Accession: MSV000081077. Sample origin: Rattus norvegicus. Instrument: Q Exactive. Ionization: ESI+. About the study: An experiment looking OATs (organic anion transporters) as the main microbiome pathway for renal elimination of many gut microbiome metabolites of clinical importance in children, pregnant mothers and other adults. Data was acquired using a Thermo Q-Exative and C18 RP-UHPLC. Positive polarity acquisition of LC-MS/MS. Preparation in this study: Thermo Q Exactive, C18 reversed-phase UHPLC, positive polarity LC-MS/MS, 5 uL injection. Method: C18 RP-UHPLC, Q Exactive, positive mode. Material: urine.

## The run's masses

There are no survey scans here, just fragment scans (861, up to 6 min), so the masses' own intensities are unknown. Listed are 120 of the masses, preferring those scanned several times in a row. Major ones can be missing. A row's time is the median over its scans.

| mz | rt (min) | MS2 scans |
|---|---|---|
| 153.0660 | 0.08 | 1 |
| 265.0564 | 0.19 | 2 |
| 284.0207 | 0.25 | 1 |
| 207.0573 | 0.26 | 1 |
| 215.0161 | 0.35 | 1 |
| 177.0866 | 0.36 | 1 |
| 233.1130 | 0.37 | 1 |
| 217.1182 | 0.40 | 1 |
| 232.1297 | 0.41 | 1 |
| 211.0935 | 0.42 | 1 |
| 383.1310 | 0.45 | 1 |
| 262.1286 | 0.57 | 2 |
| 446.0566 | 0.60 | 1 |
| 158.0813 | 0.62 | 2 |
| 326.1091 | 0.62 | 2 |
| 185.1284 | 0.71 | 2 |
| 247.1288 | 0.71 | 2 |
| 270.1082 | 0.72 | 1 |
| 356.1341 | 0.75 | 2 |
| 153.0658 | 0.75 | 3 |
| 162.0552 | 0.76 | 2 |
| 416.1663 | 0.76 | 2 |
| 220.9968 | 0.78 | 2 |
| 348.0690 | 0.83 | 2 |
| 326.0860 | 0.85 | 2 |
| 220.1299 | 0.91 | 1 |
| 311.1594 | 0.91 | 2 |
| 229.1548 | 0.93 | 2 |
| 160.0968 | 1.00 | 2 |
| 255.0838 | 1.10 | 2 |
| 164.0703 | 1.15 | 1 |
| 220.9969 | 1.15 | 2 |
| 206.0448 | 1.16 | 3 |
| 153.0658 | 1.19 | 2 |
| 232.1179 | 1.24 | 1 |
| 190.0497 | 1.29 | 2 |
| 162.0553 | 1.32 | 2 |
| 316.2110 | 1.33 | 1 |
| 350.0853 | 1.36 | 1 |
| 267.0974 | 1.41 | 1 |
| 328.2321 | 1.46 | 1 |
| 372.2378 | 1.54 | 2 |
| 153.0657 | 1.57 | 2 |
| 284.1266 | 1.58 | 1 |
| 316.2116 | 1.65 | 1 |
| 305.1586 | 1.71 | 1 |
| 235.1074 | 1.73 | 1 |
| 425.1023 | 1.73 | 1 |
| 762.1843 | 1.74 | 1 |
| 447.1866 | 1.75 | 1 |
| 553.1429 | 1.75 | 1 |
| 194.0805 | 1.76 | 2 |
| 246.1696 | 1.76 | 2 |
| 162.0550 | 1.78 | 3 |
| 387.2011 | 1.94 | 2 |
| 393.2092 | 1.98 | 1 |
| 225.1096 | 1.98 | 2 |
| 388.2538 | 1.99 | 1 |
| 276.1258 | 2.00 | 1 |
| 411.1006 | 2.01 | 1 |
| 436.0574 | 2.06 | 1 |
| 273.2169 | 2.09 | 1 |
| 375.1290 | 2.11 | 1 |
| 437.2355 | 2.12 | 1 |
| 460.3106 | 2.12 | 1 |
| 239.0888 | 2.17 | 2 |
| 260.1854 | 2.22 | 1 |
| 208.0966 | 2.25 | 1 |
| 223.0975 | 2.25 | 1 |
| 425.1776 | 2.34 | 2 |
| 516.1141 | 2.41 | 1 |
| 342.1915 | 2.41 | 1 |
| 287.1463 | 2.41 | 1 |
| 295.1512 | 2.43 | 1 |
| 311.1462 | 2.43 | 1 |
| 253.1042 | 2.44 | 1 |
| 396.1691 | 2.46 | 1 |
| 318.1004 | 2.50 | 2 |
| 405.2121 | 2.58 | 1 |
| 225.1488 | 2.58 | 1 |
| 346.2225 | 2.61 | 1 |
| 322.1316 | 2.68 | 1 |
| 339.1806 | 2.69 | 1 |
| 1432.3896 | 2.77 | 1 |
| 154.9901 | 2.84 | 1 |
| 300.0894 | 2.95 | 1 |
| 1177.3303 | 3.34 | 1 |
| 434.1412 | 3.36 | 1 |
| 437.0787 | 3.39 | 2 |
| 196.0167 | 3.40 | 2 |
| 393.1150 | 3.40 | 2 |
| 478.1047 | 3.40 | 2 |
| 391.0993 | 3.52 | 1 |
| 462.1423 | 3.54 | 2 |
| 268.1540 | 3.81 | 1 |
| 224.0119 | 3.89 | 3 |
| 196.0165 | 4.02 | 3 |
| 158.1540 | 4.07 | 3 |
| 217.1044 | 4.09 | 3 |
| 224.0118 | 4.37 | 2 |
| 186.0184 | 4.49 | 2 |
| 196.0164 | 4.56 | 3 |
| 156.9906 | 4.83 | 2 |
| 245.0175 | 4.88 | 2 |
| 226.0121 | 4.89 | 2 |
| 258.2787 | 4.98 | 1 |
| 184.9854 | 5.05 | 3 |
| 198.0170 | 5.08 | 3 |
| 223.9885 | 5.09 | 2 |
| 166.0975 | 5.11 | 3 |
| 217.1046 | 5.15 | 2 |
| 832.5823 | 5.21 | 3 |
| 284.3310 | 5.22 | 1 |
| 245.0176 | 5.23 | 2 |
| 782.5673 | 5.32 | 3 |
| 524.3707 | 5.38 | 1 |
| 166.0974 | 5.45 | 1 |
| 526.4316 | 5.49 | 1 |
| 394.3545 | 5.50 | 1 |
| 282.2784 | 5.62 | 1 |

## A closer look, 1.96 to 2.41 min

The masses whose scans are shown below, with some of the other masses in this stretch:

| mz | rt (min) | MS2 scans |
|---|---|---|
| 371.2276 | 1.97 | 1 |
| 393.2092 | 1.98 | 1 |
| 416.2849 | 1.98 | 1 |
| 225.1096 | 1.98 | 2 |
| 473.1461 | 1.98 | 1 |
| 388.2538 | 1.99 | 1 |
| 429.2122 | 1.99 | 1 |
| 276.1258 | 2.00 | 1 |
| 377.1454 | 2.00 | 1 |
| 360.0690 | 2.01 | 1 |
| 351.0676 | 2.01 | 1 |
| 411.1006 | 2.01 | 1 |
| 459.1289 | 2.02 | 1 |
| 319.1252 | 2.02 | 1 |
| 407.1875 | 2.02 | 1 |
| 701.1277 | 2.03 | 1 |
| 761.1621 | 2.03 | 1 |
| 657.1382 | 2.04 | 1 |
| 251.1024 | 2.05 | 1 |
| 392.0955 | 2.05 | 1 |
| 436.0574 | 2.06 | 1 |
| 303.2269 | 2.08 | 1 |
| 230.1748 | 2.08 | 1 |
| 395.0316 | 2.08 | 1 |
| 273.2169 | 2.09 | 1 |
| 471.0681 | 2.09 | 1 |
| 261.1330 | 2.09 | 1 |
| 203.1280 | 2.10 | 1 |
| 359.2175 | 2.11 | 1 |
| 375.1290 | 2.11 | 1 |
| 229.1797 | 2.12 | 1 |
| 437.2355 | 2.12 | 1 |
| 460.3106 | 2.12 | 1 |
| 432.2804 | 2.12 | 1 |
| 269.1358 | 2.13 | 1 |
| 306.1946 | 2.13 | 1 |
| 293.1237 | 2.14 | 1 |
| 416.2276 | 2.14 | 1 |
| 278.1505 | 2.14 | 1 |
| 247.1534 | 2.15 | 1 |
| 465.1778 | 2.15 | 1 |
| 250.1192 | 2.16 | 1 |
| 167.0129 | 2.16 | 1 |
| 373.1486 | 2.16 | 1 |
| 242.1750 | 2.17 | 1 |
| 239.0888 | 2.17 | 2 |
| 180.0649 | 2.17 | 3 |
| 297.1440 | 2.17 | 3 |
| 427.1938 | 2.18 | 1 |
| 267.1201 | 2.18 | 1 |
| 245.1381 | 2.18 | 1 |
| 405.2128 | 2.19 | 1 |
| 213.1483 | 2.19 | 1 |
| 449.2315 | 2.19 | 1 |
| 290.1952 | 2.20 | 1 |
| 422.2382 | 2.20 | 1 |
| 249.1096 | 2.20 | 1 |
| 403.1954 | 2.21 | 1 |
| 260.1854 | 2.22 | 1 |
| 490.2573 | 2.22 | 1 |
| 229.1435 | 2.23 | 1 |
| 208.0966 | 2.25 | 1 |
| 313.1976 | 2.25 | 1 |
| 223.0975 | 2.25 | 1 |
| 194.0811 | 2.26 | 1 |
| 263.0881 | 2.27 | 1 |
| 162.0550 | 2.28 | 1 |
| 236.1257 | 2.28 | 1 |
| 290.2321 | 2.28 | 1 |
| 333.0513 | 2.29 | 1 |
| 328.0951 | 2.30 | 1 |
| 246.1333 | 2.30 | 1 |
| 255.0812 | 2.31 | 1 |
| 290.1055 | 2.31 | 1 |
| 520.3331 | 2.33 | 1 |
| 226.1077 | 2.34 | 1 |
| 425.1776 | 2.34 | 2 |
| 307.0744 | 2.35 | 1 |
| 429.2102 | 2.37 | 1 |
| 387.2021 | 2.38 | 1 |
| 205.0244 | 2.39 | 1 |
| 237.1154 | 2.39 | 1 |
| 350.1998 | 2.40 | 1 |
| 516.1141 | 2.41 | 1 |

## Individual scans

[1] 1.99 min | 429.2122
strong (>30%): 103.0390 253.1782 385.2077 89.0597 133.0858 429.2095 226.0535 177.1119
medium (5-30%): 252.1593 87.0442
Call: Tentative composition C21H33O9+. Estimated probability 0.83.
Annotated peaks: 87.0442 C4H7O2+ | 89.0597 C4H9O2+ | 103.0390 C4H7O3+ | 133.0858 C6H13O3+ | 177.1119 C8H17O4+ | 429.2095 C21H33O9+ (precursor)

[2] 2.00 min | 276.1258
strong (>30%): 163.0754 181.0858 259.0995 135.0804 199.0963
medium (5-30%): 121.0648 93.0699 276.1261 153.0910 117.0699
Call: Ion C12H22NO4S+, likely [M+NH4]+ of C12H18O4S; structure open. Estimated probability 0.93.
Annotated peaks: 93.0699 C7H9+ (loss of C5H13NO4S) | 117.0699 C9H9+ | 121.0648 C8H9O+ | 135.0804 C9H11O+ | 153.0910 C9H13O2+ (loss of C3H9NO2S) | 163.0754 C10H11O2+ | 181.0858 C10H13O3+ | 199.0963 C10H15O4+ (loss of C2H7NS) | 259.0995 C12H19O4S+ (loss of NH3) | 276.1261 C12H22NO4S+ (precursor)

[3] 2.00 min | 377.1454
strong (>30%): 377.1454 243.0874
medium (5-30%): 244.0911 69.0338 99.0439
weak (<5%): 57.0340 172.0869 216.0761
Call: Riboflavin, C17H20N4O6, [M+H]+, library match (level 2). SMILES Cc1cc2nc3c(=O)[nH]c(=O)nc-3n(CC(O)C(O)C(O)CO)c2cc1C.
Annotated peaks: 57.0340 C3H5O+ | 69.0338 C4H5O+ | 99.0439 C5H7O2+ | 172.0869 C10H10N3+ | 216.0761 C11H10N3O2+ (loss of C6H11NO4) | 243.0874 C12H11N4O2+ (loss of C5H10O4) | 377.1454 C17H21N4O6+ (precursor)

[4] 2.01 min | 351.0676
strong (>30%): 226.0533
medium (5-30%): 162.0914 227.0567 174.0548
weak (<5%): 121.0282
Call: Ion C12H19N2O6S2+, likely [M+H]+ of C12H18N2O6S2; structure open. Estimated probability 0.92. Class: Benzene and substituted derivatives.
Structure candidates for C12H18N2O6S2 [M+H]+, most likely first: CCCNS(=O)(=O)c1ccc(C(=O)NCCS(=O)(=O)O)cc1 (in silico), p=19% | none of these, p=81%
Annotated peaks: 121.0282 C7H5O2+ | 162.0914 C10H12NO+ (loss of C2H7NO5S2) | 174.0548 C10H8NO2+ | 226.0533 C10H12NO3S+ (loss of C2H7NO3S)

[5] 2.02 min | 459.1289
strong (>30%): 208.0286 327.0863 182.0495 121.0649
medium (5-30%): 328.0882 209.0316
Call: Likely CSc1nc(NC(=O)NC(C(=O)O)C(C)O)c2ncn(C3OC(CO)C(O)C3O)c2n1 (C16H22N6O8S, [M+H]+). Estimated probability 0.73. Class: Purine nucleosides.
Structure candidates for C16H22N6O8S [M+H]+, most likely first: CSc1nc(NC(=O)NC(C(=O)O)C(C)O)c2ncn(C3OC(CO)C(O)C3O)c2n1, p=73% | none of these, p=27%
Annotated peaks: 121.0649 C8H9O+ | 182.0495 C6H8N5S+ | 208.0286 C7H6N5OS+ | 327.0863 C11H15N6O4S+ (loss of C5H8O4)

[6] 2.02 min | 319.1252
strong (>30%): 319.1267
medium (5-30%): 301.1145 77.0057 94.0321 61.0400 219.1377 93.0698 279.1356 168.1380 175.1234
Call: Tentative composition C14H20N2NaO5+. This ion alone may not settle the call.

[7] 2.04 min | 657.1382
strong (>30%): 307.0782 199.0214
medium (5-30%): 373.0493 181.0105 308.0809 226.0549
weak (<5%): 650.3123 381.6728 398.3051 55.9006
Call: Candidate ion formulas, none certain: C24H30N2NaO18+ 0.12.

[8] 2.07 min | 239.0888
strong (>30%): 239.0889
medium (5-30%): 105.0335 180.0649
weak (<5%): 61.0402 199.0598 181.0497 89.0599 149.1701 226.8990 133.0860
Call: Tentative composition C10H16NaO5+. The call may need more than this one scan. Estimated probability 0.64.
Annotated peaks: 89.0599 C4H9O2+ (loss of C6H7NaO3) | 105.0335 C7H5O+ | 133.0860 C6H13O3+ (loss of C4H3NaO2) | 239.0889 C10H16NaO5+ (precursor)

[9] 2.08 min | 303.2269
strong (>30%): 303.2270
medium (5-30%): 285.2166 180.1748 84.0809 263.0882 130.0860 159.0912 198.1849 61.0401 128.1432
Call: Ion C15H31N2O4+, likely [M+H]+ of C15H30N2O4; structure open. Estimated probability 0.96. Class: Carboxylic acids and derivatives.
Structure candidates for C15H30N2O4 [M+H]+, most likely first: CCCCCC(O)CNCCCCC(NC(C)=O)C(=O)O (in silico), p=15% | none of these, p=85%
Annotated peaks: 84.0809 C5H10N+ | 128.1432 C8H18N+ (loss of C7H13NO4) | 130.0860 C6H12NO2+ (loss of C9H19NO2) | 159.0912 C10H11N2+ | 180.1748 C12H22N+ (loss of C3H9NO4) | 198.1849 C12H24NO+ (loss of C3H7NO3) | 285.2166 C15H29N2O3+ (loss of H2O) | 303.2270 C15H31N2O4+ (precursor)

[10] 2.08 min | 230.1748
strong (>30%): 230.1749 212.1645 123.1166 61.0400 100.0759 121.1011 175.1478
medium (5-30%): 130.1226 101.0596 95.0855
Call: Ion C12H24NO3+, likely [M+H]+ of C12H23NO3; structure open. Estimated probability 0.92.
Annotated peaks: 95.0855 C7H11+ (loss of C5H13NO3) | 100.0759 C5H10NO+ (loss of C7H14O2) | 101.0596 C5H9O2+ (loss of C7H15NO) | 121.1011 C9H13+ | 123.1166 C9H15+ (loss of C3H9NO3) | 130.1226 C7H16NO+ (loss of C5H8O2) | 212.1645 C12H22NO2+ (loss of H2O) | 230.1749 C12H24NO3+ (precursor)

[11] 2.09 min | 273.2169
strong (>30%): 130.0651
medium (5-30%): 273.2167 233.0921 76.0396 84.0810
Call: Candidate ion formulas, none certain: C14H29N2O3+ 0.80. If right, neutral C14H28N2O3, [M+H]+. Under C14H29N2O3+: fragments: 130.0651 C9H8N+, 84.0810 C5H10N+, 76.0396 C2H6NO2+.

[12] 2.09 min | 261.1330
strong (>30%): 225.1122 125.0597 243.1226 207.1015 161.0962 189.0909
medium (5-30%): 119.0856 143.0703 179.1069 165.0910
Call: Ion C12H21O6+, likely [M+H]+ of C12H20O6; structure open. Estimated probability 0.95.
Annotated peaks: 119.0856 C9H11+ | 125.0597 C7H9O2+ (loss of C5H12O4) | 143.0703 C7H11O3+ (loss of C5H10O3) | 161.0962 C11H13O+ | 165.0910 C10H13O2+ | 179.1069 C11H15O2+ | 189.0909 C12H13O2+ | 207.1015 C12H15O3+ (loss of 3 H2O) | 225.1122 C12H17O4+ (loss of 2 H2O) | 243.1226 C12H19O5+ (loss of H2O)

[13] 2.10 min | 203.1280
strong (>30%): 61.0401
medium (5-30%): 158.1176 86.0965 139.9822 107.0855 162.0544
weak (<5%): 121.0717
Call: By mass alone: 158.1176 C8H16NO2+, 86.0965 C5H12N+.

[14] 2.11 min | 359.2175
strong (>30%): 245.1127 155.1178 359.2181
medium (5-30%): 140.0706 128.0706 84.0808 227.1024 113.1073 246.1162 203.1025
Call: Ion C17H31N2O6+, likely [M+H]+ of C17H30N2O6; structure open. Estimated probability 0.95. Class: Carboxylic acids and derivatives.
Annotated peaks: 84.0808 C5H10N+ | 113.1073 C6H13N2+ | 128.0706 C6H10NO2+ | 140.0706 C7H10NO2+ | 155.1178 C8H15N2O+ | 203.1025 C8H15N2O4+ (loss of C9H16O2) | 227.1024 C10H15N2O4+ (loss of C7H16O2) | 245.1127 C10H17N2O5+ (loss of C7H14O) | 359.2181 C17H31N2O6+ (precursor)

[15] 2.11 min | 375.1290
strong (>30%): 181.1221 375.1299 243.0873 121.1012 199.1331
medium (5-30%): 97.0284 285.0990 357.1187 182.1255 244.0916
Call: Neutral losses: H2O to 357.1187, C5H8O4 to 243.0873. By mass alone: 121.1012 C9H13+, 97.0284 C5H5O2+. Candidate ion formulas, none certain: C17H19N4O6+ 0.13.

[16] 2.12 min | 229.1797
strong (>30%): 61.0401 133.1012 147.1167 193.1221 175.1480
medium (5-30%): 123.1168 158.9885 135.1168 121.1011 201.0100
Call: Tentative composition C13H25O3+. Estimated probability 0.86.
Annotated peaks: 121.1011 C9H13+ | 123.1168 C9H15+ (loss of C4H10O3) | 133.1012 C10H13+ | 135.1168 C10H15+ | 147.1167 C11H15+ | 175.1480 C13H19+ (loss of 3 H2O)

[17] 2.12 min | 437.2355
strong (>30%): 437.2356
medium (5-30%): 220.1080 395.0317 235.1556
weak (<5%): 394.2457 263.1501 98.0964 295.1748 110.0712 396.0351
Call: The ion is C18H38NaO10+. This ion alone may not settle the call.

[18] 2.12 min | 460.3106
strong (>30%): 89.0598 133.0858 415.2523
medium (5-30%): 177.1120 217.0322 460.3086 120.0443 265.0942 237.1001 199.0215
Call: Tentative composition C20H46NO10+. Estimated probability 0.90.
Annotated peaks: 89.0598 C4H9O2+ | 133.0858 C6H13O3+ | 177.1120 C8H17O4+ | 415.2523 C18H39O10+ (loss of C2H7N) | 460.3086 C20H46NO10+ (precursor)

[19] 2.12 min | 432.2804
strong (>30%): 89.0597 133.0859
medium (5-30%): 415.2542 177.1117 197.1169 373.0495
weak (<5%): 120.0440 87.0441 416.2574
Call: Likely Nonaethylene glycol, OCCOCCOCCOCCOCCOCCOCCOCCOCCO (C18H38O10, [M+NH4]+). Estimated probability 0.86.
Structure candidates for C18H38O10 [M+NH4]+, most likely first: Nonaethylene glycol, OCCOCCOCCOCCOCCOCCOCCOCCOCCO, p=86% | none of these, p=14%
Annotated peaks: 87.0441 C4H7O2+ | 89.0597 C4H9O2+ | 133.0859 C6H13O3+ | 177.1117 C8H17O4+ | 197.1169 C11H17O3+ | 415.2542 C18H39O10+ (loss of NH3)

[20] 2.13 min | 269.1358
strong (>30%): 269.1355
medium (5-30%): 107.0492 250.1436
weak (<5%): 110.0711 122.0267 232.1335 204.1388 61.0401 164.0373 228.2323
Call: Ion C12H22NaO5+, likely [M+Na]+ of C12H22O5; structure open. This ion alone may not settle the call. Estimated probability 0.88.
Annotated peaks: 107.0492 C7H7O+ | 269.1355 C12H22NaO5+ (precursor)

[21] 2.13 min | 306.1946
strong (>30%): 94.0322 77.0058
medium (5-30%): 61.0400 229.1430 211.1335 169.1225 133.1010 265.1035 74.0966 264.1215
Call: By mass alone: 169.1225 C10H17O2+, 133.1010 C10H13+, 74.0966 C4H12N+.

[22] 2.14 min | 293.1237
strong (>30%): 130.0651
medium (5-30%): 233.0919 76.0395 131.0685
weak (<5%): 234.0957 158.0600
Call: By mass alone: 130.0651 C9H8N+, 76.0395 C2H6NO2+. Candidate ion formulas, none certain: C13H17N4O4+ 0.33.

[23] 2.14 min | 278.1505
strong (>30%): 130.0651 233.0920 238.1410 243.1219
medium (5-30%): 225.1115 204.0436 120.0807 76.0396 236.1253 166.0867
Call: Neutral losses: C2H7N to 233.0920. By mass alone: 166.0867 C9H12NO2+, 130.0651 C9H8N+, 120.0807 C8H10N+, 76.0396 C2H6NO2+.

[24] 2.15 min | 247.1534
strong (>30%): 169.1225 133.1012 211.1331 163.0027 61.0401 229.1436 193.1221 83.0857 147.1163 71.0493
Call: Comes out with scan 20, and together they fit one molecule, C12H22O5, as [M+Na]+ there and [M+H]+ here. That would make the ion C12H23O5+.
Annotated peaks: 71.0493 C4H7O+ (loss of C8H16O4) | 83.0857 C6H11+ (loss of C6H12O5) | 133.1012 C10H13+ | 147.1163 C11H15+ | 169.1225 C10H17O2+ (loss of C2H6O3) | 193.1221 C12H17O2+ (loss of 3 H2O) | 211.1331 C12H19O3+ (loss of 2 H2O) | 229.1436 C12H21O4+ (loss of H2O)

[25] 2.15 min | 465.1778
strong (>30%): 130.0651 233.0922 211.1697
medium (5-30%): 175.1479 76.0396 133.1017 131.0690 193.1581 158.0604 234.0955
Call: The ion is C24H25N4O6+. Estimated probability 1.00.
Annotated peaks: 76.0396 C2H6NO2+ | 130.0651 C9H8N+ | 133.1017 C10H13+ | 158.0604 C10H8NO+ | 175.1479 C13H19+ | 233.0922 C12H13N2O3+

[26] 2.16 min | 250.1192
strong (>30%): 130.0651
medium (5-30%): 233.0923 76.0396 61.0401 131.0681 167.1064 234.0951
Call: Neutral losses: NH3 to 233.0923. Candidate ion formulas, none certain: C12H16N3O3+ 0.76. Under C12H16N3O3+: fragments: 233.0923 C12H13N2O3+, 167.1064 C10H15O2+, 130.0651 C9H8N+, 76.0396 C2H6NO2+.

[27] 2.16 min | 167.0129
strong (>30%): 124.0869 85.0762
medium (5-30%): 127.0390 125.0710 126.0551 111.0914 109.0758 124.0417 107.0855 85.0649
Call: No annotation.

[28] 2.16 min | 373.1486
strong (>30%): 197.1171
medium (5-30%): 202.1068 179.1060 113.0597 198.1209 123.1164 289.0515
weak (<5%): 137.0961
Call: Ion C17H25O9+, likely [M+H]+ of C17H24O9; structure open. Estimated probability 0.80.
Structure candidates for C17H24O9 [M+H]+, most likely first: Glycosylatelactone A, CCc1c(OC2OC(C(=O)O)C(O)C(O)C2O)cc(C(C)CC)oc1=O, p=11% | none of these, p=89%
Annotated peaks: 113.0597 C6H9O2+ | 123.1164 C9H15+ | 137.0961 C9H13O+ | 179.1060 C11H15O2+ (loss of C6H10O7) | 197.1171 C11H17O3+ (loss of C6H8O6)

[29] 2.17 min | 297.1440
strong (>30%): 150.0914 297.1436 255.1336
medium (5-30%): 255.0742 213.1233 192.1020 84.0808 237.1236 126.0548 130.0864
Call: Tentative composition C14H21N2O5+. Estimated probability 0.51.
Annotated peaks: 84.0808 C5H10N+ | 126.0548 C6H8NO2+ (loss of C8H13NO3) | 130.0864 C6H12NO2+ (loss of C8H9NO3) | 150.0914 C9H12NO+ (loss of C5H9NO4) | 192.1020 C11H14NO2+ (loss of C3H7NO3) | 213.1233 C10H17N2O3+ (loss of C4H4O2) | 237.1236 C12H17N2O3+ (loss of C2H4O2) | 255.1336 C12H19N2O4+ (loss of C2H2O) | 297.1436 C14H21N2O5+ (precursor)

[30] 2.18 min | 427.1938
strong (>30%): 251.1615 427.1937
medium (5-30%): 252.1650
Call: Ion C19H32NaO9+, likely [M+Na]+ of C19H32O9; structure open. Estimated probability 0.96.
Annotated peaks: 251.1615 C13H24NaO3+ (loss of C6H8O6) | 427.1937 C19H32NaO9+ (precursor)

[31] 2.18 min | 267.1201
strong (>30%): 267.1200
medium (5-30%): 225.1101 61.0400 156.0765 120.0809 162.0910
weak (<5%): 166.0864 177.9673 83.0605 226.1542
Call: Neutral losses: C2H2O to 225.1101. By mass alone: 156.0765 C6H10N3O2+, 120.0809 C8H10N+, 83.0605 C4H7N2+. Candidate ion formulas, none certain: C10H15N6O3+ 0.39.

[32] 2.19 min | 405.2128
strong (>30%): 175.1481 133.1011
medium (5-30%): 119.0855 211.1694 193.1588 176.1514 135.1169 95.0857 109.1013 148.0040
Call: Appears at about the same time as scan 30, and together they fit one molecule, C19H32O9, as [M+Na]+ there and [M+H]+ here. The ion is then C19H33O9+.
Annotated peaks: 95.0857 C7H11+ | 109.1013 C8H13+ | 119.0855 C9H11+ | 133.1011 C10H13+ | 135.1169 C10H15+ | 175.1481 C13H19+ | 193.1588 C13H21O+ | 211.1694 C13H23O2+ (loss of C6H10O7)

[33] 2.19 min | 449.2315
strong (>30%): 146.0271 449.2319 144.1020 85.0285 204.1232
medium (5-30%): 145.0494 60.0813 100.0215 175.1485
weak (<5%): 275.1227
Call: By mass alone: 144.1020 C7H14NO2+, 85.0285 C4H5O2+, 60.0813 C3H10N+. Candidate ion formulas, none certain: C20H37N2O7S+ 0.49.

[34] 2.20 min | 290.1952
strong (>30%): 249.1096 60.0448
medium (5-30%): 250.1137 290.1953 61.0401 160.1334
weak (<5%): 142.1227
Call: By mass alone: 160.1334 C8H18NO2+, 60.0448 C2H6NO+.

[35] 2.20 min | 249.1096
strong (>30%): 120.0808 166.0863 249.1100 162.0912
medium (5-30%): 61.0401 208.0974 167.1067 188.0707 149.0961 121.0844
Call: By mass alone: 149.0961 C10H13O+, 120.0808 C8H10N+.

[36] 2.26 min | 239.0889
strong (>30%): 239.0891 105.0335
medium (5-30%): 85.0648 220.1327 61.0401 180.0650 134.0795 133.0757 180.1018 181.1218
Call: By mass alone: 133.0757 C8H9N2+, 85.0648 C5H9O+. Candidate ion formulas, none certain: C8H11N6O3+ 0.22.

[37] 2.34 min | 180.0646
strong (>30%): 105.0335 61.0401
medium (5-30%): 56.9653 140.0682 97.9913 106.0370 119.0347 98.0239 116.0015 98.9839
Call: The ion is C9H10NO3+. Some main peaks are unassigned, so the spectrum may be mixed.

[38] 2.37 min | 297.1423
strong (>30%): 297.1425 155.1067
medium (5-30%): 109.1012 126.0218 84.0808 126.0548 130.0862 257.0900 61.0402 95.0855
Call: By mass alone: 155.1067 C9H15O2+, 130.0862 C6H12NO2+, 126.0548 C6H8NO2+, 109.1012 C8H13+, 95.0855 C7H11+, 84.0808 C5H10N+.

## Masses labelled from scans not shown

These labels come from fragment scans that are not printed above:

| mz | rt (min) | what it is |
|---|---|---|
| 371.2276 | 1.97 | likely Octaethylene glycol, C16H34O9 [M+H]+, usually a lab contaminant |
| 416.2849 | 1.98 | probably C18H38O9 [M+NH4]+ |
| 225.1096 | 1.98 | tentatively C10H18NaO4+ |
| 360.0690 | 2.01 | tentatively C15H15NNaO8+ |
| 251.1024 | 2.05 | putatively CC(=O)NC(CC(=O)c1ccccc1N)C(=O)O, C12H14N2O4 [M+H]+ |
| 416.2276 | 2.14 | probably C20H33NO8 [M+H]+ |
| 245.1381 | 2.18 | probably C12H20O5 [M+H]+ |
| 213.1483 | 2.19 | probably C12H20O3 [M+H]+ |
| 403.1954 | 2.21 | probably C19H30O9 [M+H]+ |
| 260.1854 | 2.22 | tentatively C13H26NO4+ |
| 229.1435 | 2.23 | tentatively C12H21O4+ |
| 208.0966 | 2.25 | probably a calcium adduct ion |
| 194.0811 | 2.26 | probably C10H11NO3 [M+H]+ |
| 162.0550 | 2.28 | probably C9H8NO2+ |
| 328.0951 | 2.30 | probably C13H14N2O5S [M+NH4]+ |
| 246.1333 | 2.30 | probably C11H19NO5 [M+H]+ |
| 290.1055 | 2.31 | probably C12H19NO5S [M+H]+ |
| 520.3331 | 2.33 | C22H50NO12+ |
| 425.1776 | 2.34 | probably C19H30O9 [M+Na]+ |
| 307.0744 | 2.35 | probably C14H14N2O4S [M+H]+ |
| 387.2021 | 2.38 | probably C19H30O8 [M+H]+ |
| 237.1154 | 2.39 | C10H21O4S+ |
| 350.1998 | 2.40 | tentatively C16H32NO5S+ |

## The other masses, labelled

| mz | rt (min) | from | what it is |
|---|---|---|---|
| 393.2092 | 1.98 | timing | probably [M+Na]+ of the molecule that gives 371.2276 (likely Octaethylene glycol), usually a lab contaminant |
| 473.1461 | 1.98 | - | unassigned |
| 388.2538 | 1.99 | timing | probably [M+NH4]+ of the molecule that gives 371.2276 (likely Octaethylene glycol), usually a lab contaminant |
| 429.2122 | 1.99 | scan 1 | tentatively C21H33O9+ |
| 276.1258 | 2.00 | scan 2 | probably C12H18O4S [M+NH4]+ |
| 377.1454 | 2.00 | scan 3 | putatively Riboflavin, C17H20N4O6 [M+H]+ |
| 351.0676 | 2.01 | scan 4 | probably C12H18N2O6S2 [M+H]+ |
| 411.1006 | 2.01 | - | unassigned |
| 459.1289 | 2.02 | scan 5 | likely CSc1nc(NC(=O)NC(C(=O)O)C(C)O)c2ncn(C3OC(CO)C(O)C3O)c2n1, C16H22N6O8S [M+H]+ |
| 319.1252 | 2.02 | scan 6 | tentatively C14H20N2NaO5+ |
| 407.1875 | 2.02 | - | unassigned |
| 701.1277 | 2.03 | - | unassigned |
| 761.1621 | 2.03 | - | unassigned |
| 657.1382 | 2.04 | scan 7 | unassigned |
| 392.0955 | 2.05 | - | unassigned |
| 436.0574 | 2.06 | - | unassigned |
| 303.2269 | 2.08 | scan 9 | probably C15H30N2O4 [M+H]+ |
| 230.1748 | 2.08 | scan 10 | probably C12H23NO3 [M+H]+ |
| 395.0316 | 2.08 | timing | probably [M+2Na-H]+ of the molecule that gives 351.0676 (C12H18N2O6S2) |
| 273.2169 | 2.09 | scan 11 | unassigned |
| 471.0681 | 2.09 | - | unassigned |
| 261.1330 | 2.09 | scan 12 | probably C12H20O6 [M+H]+ |
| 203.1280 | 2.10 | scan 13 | unassigned |
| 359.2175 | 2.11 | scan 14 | probably C17H30N2O6 [M+H]+ |
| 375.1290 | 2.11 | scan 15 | unassigned |
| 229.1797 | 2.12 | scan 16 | tentatively C13H25O3+ |
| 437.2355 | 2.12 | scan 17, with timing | probably [M+Na]+ of the molecule that gives 432.2804 (likely Nonaethylene glycol), usually a lab contaminant |
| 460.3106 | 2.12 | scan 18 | tentatively C20H46NO10+ |
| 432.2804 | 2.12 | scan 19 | likely Nonaethylene glycol, C18H38O10 [M+NH4]+, usually a lab contaminant |
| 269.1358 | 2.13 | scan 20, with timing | probably [M+Na]+ of the molecule that gives 247.1534 (C12H22O5) |
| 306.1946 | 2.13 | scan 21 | unassigned |
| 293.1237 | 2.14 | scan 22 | unassigned |
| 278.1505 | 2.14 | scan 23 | unassigned |
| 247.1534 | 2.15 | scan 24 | probably C12H22O5 [M+H]+ |
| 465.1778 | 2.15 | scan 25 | C24H25N4O6+ |
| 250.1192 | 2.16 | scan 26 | unassigned |
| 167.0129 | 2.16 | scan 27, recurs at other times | unassigned (perhaps background, or a peak's tail) |
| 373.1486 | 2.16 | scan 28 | probably C17H24O9 [M+H]+ |
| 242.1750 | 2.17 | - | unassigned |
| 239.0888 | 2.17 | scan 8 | tentatively C10H16NaO5+ |
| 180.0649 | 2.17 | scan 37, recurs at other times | probably C9H10NO3+ (the spectrum may be mixed) (perhaps background, or a peak's tail) |
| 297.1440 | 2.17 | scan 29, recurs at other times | tentatively C14H21N2O5+ (perhaps background, or a peak's tail) |
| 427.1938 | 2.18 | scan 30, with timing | probably [M+Na]+ of the molecule that gives 405.2128 (C19H32O9) |
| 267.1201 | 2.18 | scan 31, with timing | probably [M+Na]+ of the molecule that gives 245.1381 (C12H20O5) |
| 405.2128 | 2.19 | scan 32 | probably C19H32O9 [M+H]+ |
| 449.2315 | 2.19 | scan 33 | unassigned |
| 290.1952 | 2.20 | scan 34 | unassigned |
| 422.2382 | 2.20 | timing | probably [M+NH4]+ of the molecule that gives 405.2128 (C19H32O9) |
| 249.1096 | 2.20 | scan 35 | unassigned |
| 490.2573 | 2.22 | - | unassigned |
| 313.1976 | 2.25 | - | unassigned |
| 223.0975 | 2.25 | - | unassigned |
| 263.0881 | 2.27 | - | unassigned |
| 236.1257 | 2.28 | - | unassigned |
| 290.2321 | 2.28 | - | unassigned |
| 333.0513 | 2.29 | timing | probably [M+Na]+ of the molecule that gives 328.0951 (C13H14N2O5S) |
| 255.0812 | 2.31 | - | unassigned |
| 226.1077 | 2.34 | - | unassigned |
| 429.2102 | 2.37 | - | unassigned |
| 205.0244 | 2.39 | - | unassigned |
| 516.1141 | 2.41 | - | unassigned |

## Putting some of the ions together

- At 1.97 min, 3 masses probably come from one molecule, likely Octaethylene glycol (C16H34O9), usually a lab contaminant: 371.2276 [M+H]+, 393.2092 [M+Na]+ and 388.2538 [M+NH4]+.
- At 2.01 min, 2 masses probably come from one molecule, C12H18N2O6S2: 351.0676 [M+H]+ and 395.0316 [M+2Na-H]+.
- At 2.12 min, 2 masses probably come from one molecule, likely Nonaethylene glycol (C18H38O10), usually a lab contaminant: 432.2804 [M+NH4]+ and 437.2355 [M+Na]+.
- At 2.15 min, 2 masses probably come from one molecule, C12H22O5: 247.1534 [M+H]+ and 269.1358 [M+Na]+.
- At 2.18 min, 2 masses probably come from one molecule, C12H20O5: 245.1381 [M+H]+ and 267.1201 [M+Na]+.
- At 2.19 min, 3 masses probably come from one molecule, C19H32O9: 405.2128 [M+H]+, 427.1938 [M+Na]+ and 422.2382 [M+NH4]+.
- At 2.30 min, 2 masses probably come from one molecule, C13H14N2O5S: 328.0951 [M+NH4]+ and 333.0513 [M+Na]+.